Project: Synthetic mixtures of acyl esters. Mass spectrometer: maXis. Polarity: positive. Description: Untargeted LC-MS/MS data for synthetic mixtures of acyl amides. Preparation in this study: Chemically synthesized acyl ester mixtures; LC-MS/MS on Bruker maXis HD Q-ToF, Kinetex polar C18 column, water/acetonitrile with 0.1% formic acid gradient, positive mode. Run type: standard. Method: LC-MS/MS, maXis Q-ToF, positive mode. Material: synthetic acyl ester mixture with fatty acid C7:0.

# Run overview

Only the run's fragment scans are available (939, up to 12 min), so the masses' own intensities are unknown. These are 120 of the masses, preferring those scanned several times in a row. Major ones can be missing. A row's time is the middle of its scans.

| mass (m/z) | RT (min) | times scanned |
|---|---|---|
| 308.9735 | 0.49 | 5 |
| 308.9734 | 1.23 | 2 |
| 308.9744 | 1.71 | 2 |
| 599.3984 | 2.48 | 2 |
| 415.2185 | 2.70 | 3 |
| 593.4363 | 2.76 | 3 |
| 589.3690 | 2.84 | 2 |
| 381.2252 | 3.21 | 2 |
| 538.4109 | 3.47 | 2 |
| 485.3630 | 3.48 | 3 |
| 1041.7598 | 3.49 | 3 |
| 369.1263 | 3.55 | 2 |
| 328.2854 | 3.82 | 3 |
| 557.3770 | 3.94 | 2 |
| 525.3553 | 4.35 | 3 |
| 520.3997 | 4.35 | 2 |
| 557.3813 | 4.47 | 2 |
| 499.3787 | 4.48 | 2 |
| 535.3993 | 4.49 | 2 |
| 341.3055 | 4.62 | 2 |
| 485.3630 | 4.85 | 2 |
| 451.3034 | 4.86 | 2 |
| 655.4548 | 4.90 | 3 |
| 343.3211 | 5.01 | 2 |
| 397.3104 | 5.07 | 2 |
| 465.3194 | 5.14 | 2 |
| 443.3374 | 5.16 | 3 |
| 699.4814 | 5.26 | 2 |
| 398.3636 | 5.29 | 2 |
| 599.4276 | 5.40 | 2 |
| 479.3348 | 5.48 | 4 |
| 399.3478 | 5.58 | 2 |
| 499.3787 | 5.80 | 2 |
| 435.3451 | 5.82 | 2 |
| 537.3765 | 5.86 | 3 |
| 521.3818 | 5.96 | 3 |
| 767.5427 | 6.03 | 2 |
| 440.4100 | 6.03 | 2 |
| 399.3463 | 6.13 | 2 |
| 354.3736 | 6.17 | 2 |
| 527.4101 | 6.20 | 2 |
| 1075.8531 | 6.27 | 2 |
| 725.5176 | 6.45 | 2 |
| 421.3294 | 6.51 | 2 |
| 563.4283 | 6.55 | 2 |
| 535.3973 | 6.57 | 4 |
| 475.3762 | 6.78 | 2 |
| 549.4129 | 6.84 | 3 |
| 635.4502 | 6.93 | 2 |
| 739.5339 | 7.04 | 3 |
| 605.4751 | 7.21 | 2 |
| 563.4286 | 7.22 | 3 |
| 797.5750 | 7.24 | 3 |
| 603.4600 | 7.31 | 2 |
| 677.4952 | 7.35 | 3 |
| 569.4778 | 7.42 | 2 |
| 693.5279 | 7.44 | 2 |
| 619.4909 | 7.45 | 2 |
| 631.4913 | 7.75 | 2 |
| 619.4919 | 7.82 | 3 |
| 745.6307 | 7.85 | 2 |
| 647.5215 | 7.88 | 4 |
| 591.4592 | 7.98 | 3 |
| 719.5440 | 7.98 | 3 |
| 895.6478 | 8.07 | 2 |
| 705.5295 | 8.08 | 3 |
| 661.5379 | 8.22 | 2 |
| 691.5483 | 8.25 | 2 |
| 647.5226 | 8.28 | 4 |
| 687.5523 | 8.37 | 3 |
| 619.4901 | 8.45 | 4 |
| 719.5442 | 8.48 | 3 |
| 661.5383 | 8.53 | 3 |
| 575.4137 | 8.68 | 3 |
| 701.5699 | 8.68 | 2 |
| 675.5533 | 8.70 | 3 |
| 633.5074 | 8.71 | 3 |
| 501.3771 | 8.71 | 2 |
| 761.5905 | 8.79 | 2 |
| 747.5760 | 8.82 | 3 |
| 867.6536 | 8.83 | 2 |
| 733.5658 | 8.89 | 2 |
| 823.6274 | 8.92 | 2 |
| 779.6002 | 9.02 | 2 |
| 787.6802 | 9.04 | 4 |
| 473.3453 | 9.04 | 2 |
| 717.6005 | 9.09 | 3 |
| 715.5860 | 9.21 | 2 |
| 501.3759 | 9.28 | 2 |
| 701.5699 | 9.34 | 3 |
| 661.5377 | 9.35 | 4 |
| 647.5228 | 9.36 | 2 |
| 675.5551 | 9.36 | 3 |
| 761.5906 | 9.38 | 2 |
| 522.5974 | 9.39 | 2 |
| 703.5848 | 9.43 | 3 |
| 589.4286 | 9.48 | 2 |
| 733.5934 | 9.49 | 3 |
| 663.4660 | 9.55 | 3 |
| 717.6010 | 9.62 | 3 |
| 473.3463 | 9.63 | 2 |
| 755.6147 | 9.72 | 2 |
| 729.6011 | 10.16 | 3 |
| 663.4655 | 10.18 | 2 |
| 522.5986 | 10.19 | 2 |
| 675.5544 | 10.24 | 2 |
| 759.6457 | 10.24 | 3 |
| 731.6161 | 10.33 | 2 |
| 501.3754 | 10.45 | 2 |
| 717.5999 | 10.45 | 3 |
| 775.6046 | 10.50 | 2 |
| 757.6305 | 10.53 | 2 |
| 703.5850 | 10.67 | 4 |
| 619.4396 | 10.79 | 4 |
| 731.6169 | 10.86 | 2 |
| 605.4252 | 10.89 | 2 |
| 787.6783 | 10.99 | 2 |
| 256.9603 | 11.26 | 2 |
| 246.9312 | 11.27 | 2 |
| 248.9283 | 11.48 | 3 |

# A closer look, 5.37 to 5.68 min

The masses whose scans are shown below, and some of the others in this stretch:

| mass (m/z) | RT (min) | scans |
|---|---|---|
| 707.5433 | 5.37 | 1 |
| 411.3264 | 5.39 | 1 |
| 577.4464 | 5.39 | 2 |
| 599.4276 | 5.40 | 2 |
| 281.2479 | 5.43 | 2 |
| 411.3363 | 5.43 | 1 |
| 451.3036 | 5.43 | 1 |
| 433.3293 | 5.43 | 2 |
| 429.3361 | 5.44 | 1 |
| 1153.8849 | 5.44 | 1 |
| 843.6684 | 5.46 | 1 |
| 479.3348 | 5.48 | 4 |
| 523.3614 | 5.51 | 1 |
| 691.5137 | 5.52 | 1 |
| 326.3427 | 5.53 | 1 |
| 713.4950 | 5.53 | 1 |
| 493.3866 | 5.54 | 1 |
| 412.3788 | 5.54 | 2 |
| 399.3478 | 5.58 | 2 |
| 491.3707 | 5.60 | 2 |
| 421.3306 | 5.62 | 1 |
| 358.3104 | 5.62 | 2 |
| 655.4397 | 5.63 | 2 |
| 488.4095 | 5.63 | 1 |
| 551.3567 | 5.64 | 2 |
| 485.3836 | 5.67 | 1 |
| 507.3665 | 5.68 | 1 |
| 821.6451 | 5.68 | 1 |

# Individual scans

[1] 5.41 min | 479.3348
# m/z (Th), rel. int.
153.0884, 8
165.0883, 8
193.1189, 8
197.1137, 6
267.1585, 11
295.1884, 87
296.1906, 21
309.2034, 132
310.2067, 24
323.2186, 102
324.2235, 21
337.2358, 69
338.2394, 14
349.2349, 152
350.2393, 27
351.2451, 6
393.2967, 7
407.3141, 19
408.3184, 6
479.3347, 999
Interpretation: Best ion formula, uncertain: C26H48NaO6+. (p = 0.80).
Peak assignments:
479.3347 = C26H48NaO6+ precursor
407.3141 = C23H44NaO4+ (loss of C3H4O2)
393.2967 = C22H42NaO4+ (loss of C4H6O2)
349.2349 = C19H34NaO4+ (loss of C7H14O2)
337.2358 = C18H34NaO4+ (loss of C8H14O2)
323.2186 = C17H32NaO4+ (loss of C9H16O2)
309.2034 = C16H30NaO4+ (loss of C10H18O2)
295.1884 = C15H28NaO4+ (loss of C11H20O2)
267.1585 = C15H23O4+
165.0883 = C8H14NaO2+
153.0884 = C7H14NaO2+

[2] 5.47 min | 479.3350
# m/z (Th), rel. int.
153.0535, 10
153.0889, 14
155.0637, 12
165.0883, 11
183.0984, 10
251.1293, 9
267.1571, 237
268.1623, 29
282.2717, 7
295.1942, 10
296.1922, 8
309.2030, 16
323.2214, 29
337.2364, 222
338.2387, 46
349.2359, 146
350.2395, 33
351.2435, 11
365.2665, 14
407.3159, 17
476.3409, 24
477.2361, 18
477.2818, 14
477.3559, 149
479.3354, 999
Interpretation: Best ion formula, uncertain: C26H48NaO6+. (p = 0.74).
Peak assignments:
479.3354 = C26H48NaO6+ precursor
407.3159 = C25H43O4+
365.2665 = C20H38NaO4+ (loss of C6H10O2)
349.2359 = C19H34NaO4+ (loss of C7H14O2)
323.2214 = C19H31O4+
309.2030 = C16H30NaO4+ (loss of C10H18O2)
267.1571 = C13H24NaO4+
165.0883 = C8H14NaO2+
153.0889 = C7H14NaO2+
Candidates for C26H48O6 [M+Na]+, with the chance of each:
CCCCCCC(=O)OCC(C)(COC(=O)CCCCCC)COC(=O)CCCCCC, p=0.11
other, p=0.89

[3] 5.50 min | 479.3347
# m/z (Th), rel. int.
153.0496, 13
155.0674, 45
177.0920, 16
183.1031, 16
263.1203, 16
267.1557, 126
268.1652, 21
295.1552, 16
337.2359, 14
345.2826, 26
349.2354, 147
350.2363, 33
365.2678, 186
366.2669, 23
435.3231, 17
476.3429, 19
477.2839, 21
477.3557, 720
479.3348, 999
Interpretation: C26H48NaO6+; most likely C26H48O6 as [M+Na]+. No structure assigned.

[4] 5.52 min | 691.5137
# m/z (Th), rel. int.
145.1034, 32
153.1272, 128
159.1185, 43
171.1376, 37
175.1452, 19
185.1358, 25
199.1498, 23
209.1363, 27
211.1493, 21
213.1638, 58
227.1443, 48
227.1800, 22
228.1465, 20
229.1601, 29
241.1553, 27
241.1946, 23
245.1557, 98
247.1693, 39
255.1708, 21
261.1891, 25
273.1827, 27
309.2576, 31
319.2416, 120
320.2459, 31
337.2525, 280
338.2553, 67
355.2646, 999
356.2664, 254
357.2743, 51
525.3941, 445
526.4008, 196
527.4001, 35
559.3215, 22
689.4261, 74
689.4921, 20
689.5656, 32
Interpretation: The ion is C41H71O8+. (p = 0.98).
Peak assignments:
526.4008 = C34H54O4+•
355.2646 = C24H35O2+
337.2525 = C24H33O+
319.2416 = C24H31+
227.1443 = C16H19O+
213.1638 = C16H21+
153.1272 = C10H17O+

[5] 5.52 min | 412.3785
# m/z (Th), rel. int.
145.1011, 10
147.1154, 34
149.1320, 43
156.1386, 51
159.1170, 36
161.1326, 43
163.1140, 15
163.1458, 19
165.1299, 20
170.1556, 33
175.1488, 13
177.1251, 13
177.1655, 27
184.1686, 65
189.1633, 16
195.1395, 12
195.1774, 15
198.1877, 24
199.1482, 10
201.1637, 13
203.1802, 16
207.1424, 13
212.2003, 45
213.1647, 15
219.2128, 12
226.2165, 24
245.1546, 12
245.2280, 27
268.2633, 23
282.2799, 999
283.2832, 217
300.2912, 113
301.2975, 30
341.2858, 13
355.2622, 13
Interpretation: C25H50NO3+; most likely C25H49NO3 as [M+H]+. No structure assigned. (p = 0.82).
Peak assignments:
300.2912 = C18H38NO2+ (loss of C7H12O)
282.2799 = C18H36NO+ (loss of C7H14O2)
212.2003 = C13H26NO+
161.1326 = C12H17+
156.1386 = C9H18NO+
149.1320 = C11H17+

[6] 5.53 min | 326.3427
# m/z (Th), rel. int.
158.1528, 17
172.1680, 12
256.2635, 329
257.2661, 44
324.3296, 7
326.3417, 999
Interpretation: C21H44NO+; most likely C21H43NO as [M+H]+. No structure assigned. (p = 0.99).
Peak assignments:
326.3417 = C21H44NO+ precursor
256.2635 = C16H34NO+ (loss of C5H10)
Candidates for C21H43NO [M+H]+, with the chance of each:
amylamine-C16:0, CCCCCCCCCCCCCCCC(=O)NCCCCC, p=0.16
N-(3-methylbutyl)hexadecanamide, CCCCCCCCCCCCCCCC(=O)NCCC(C)C, p=0.10
CCCCCCCCCCCCCCCC(=O)NCC(C)CC (in silico), p=0.06
other, p=0.68

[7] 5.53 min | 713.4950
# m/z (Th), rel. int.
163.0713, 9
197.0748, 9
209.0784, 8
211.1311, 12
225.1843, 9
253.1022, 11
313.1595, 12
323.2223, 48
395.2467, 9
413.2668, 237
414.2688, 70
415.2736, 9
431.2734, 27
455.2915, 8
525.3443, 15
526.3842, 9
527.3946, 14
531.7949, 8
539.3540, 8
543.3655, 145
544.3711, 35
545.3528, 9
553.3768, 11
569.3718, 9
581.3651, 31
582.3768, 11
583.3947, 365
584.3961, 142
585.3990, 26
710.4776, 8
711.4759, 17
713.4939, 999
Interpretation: The ion is C41H70NaO8+. This ion alone may not settle the call.

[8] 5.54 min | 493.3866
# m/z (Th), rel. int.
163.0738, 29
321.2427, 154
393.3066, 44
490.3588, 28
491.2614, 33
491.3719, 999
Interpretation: Best ion formula, uncertain: C30H53O5+. This scan alone may not settle the call.

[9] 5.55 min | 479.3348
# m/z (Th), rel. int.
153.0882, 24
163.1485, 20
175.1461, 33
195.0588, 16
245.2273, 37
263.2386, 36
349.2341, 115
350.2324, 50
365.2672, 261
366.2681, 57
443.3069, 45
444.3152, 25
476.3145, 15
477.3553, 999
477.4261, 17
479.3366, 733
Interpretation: C26H48NaO6+; most likely C26H48O6 as [M+Na]+. No structure assigned.

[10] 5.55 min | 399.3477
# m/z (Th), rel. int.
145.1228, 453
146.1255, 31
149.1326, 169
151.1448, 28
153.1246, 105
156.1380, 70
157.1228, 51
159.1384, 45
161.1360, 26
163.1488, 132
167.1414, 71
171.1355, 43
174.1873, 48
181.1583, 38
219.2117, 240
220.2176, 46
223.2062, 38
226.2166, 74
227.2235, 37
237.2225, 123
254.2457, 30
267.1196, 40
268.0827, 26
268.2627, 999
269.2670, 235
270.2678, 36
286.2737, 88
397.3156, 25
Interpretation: C24H47O4+; most likely C24H46O4 as [M+H]+. No structure assigned.

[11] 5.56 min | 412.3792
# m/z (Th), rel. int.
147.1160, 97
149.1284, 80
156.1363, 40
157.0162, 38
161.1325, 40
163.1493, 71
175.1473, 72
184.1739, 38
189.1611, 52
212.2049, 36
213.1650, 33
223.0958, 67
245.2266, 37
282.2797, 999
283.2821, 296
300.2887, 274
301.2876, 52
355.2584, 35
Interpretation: C25H50NO3+; most likely C25H49NO3 as [M+H]+. No structure assigned. This scan alone may not settle the call. (p = 0.92).
Peak assignments:
300.2887 = C18H38NO2+ (loss of C7H12O)
282.2797 = C18H36NO+ (loss of C7H14O2)
163.1493 = C12H19+
161.1325 = C12H17+
147.1160 = C11H15+
Candidates for C25H49NO3 [M+H]+, with the chance of each:
CCCCCCCCCCCCCC(CC(N)=O)OC(=O)CCCCCCCC (in silico), p=0.12
other, p=0.88

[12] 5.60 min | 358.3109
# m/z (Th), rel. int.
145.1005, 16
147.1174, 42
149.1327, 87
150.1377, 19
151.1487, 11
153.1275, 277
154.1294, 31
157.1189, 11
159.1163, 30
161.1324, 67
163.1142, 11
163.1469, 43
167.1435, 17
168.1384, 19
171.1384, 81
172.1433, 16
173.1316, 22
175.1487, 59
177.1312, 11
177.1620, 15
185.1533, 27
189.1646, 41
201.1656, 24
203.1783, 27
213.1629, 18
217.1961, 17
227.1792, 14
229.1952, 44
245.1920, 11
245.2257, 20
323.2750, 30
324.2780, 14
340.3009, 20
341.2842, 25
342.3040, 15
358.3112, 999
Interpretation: The ion is C24H40NO+. (p = 0.99).
Peak assignments:
358.3112 = C24H40NO+ precursor
341.2842 = C24H37O+ (loss of NH3)
340.3009 = C24H38N+ (loss of H2O)
323.2750 = C24H35+ (loss of H2O + NH3)
245.2257 = C18H29+ (loss of C6H11NO)
229.1952 = C17H25+ (loss of C7H15NO)
227.1792 = C17H23+ (loss of C7H17NO)
217.1961 = C16H25+ (loss of C8H15NO)
189.1646 = C14H21+ (loss of C10H19NO)
175.1487 = C13H19+ (loss of C11H21NO)
168.1384 = C10H18NO+ (loss of C14H22)
167.1435 = C11H19O+ (loss of C13H21N)
161.1324 = C12H17+ (loss of C12H23NO)
159.1163 = C12H15+ (loss of C12H25NO)
153.1275 = C10H17O+
149.1327 = C11H17+
147.1174 = C11H15+
145.1005 = C11H13+

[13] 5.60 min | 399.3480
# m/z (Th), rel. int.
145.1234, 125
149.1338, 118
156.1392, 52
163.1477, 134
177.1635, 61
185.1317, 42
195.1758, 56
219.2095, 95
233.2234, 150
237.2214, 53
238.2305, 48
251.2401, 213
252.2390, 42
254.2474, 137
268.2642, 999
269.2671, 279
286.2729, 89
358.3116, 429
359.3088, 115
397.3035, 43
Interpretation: The ion is C24H47O4+. This scan alone may not settle the call. Much of the strong signal is not assigned to this ion.

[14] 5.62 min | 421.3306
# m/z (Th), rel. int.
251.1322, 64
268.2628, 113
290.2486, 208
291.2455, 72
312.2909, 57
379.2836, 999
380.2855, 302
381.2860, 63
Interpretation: Appears at about the same time as scan 10, and together they fit one molecule, C24H46O4, as [M+H]+ there and [M+Na]+ here. Without that clue: Best ion formula, uncertain: C26H45O4+. Possibly formed in the source. (p = 0.71).
Peak assignments:
379.2836 = C23H39O4+ (loss of C3H6)

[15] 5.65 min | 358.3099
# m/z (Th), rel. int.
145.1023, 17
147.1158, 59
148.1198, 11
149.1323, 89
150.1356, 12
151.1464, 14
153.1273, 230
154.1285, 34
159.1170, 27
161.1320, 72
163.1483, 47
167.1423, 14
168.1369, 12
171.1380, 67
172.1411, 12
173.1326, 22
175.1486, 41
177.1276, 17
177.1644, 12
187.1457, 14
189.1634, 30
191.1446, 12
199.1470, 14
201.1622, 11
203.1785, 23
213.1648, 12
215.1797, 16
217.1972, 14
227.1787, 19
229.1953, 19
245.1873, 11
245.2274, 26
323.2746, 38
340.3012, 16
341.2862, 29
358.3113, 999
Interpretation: The ion is C24H40NO+. (p = 0.99).
Peak assignments:
358.3113 = C24H40NO+ precursor
340.3012 = C24H38N+ (loss of H2O)
323.2746 = C24H35+ (loss of H2O + NH3)
245.2274 = C18H29+ (loss of C6H11NO)
229.1953 = C17H25+ (loss of C7H15NO)
227.1787 = C17H23+ (loss of C7H17NO)
215.1797 = C16H23+ (loss of C8H17NO)
213.1648 = C16H21+ (loss of C8H19NO)
189.1634 = C14H21+ (loss of C10H19NO)
177.1644 = C13H21+ (loss of C11H19NO)
177.1276 = C12H17O+ (loss of C12H23N)
175.1486 = C13H19+ (loss of C11H21NO)
173.1326 = C13H17+ (loss of C11H23NO)
167.1423 = C11H19O+ (loss of C13H21N)
163.1483 = C12H19+ (loss of C12H21NO)
161.1320 = C12H17+ (loss of C12H23NO)
159.1170 = C12H15+ (loss of C12H25NO)
153.1273 = C10H17O+
149.1323 = C11H17+
145.1023 = C11H13+

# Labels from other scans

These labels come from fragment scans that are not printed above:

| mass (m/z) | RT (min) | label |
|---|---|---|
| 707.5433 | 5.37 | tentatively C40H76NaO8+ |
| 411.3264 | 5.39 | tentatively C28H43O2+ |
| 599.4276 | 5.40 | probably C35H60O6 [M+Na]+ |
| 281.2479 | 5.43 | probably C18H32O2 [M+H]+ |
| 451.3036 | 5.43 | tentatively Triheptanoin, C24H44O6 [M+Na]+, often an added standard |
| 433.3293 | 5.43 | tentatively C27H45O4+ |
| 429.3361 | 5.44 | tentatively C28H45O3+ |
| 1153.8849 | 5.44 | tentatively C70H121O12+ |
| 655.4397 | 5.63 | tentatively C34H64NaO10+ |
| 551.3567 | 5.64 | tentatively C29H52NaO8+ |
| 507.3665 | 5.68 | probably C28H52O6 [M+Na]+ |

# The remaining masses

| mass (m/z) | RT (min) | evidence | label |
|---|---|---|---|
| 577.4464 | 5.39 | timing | probably [M+H]+ of the molecule that gives 599.4276 (C35H60O6) |
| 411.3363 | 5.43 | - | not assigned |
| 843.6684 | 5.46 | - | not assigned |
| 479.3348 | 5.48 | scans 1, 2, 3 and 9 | probably C26H48O6 [M+Na]+ |
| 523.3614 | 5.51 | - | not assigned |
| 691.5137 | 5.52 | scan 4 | C41H71O8+ |
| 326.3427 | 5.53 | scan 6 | probably C21H43NO [M+H]+ |
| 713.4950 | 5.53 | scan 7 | probably C41H70NaO8+ |
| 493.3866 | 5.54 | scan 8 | tentatively C30H53O5+ |
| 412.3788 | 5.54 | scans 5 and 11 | probably C25H49NO3 [M+H]+ |
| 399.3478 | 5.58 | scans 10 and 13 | probably C24H46O4 [M+H]+ |
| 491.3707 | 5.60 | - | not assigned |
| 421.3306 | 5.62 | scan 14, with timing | tentatively C26H45O4+, though it may just be [M+Na]+ of the molecule that gives 399.3478 (C24H46O4) |
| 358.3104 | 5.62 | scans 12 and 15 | C24H40NO+ |
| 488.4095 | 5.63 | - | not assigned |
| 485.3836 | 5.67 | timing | probably [M+H]+ of the molecule that gives 507.3665 (C28H52O6) |
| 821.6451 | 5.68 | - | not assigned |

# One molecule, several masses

- At 5.40 min, 2 masses probably come from one molecule, C35H60O6: 599.4276 [M+Na]+ and 577.4464 [M+H]+.
- At 5.68 min, 2 masses probably come from one molecule, C28H52O6: 507.3665 [M+Na]+ and 485.3836 [M+H]+.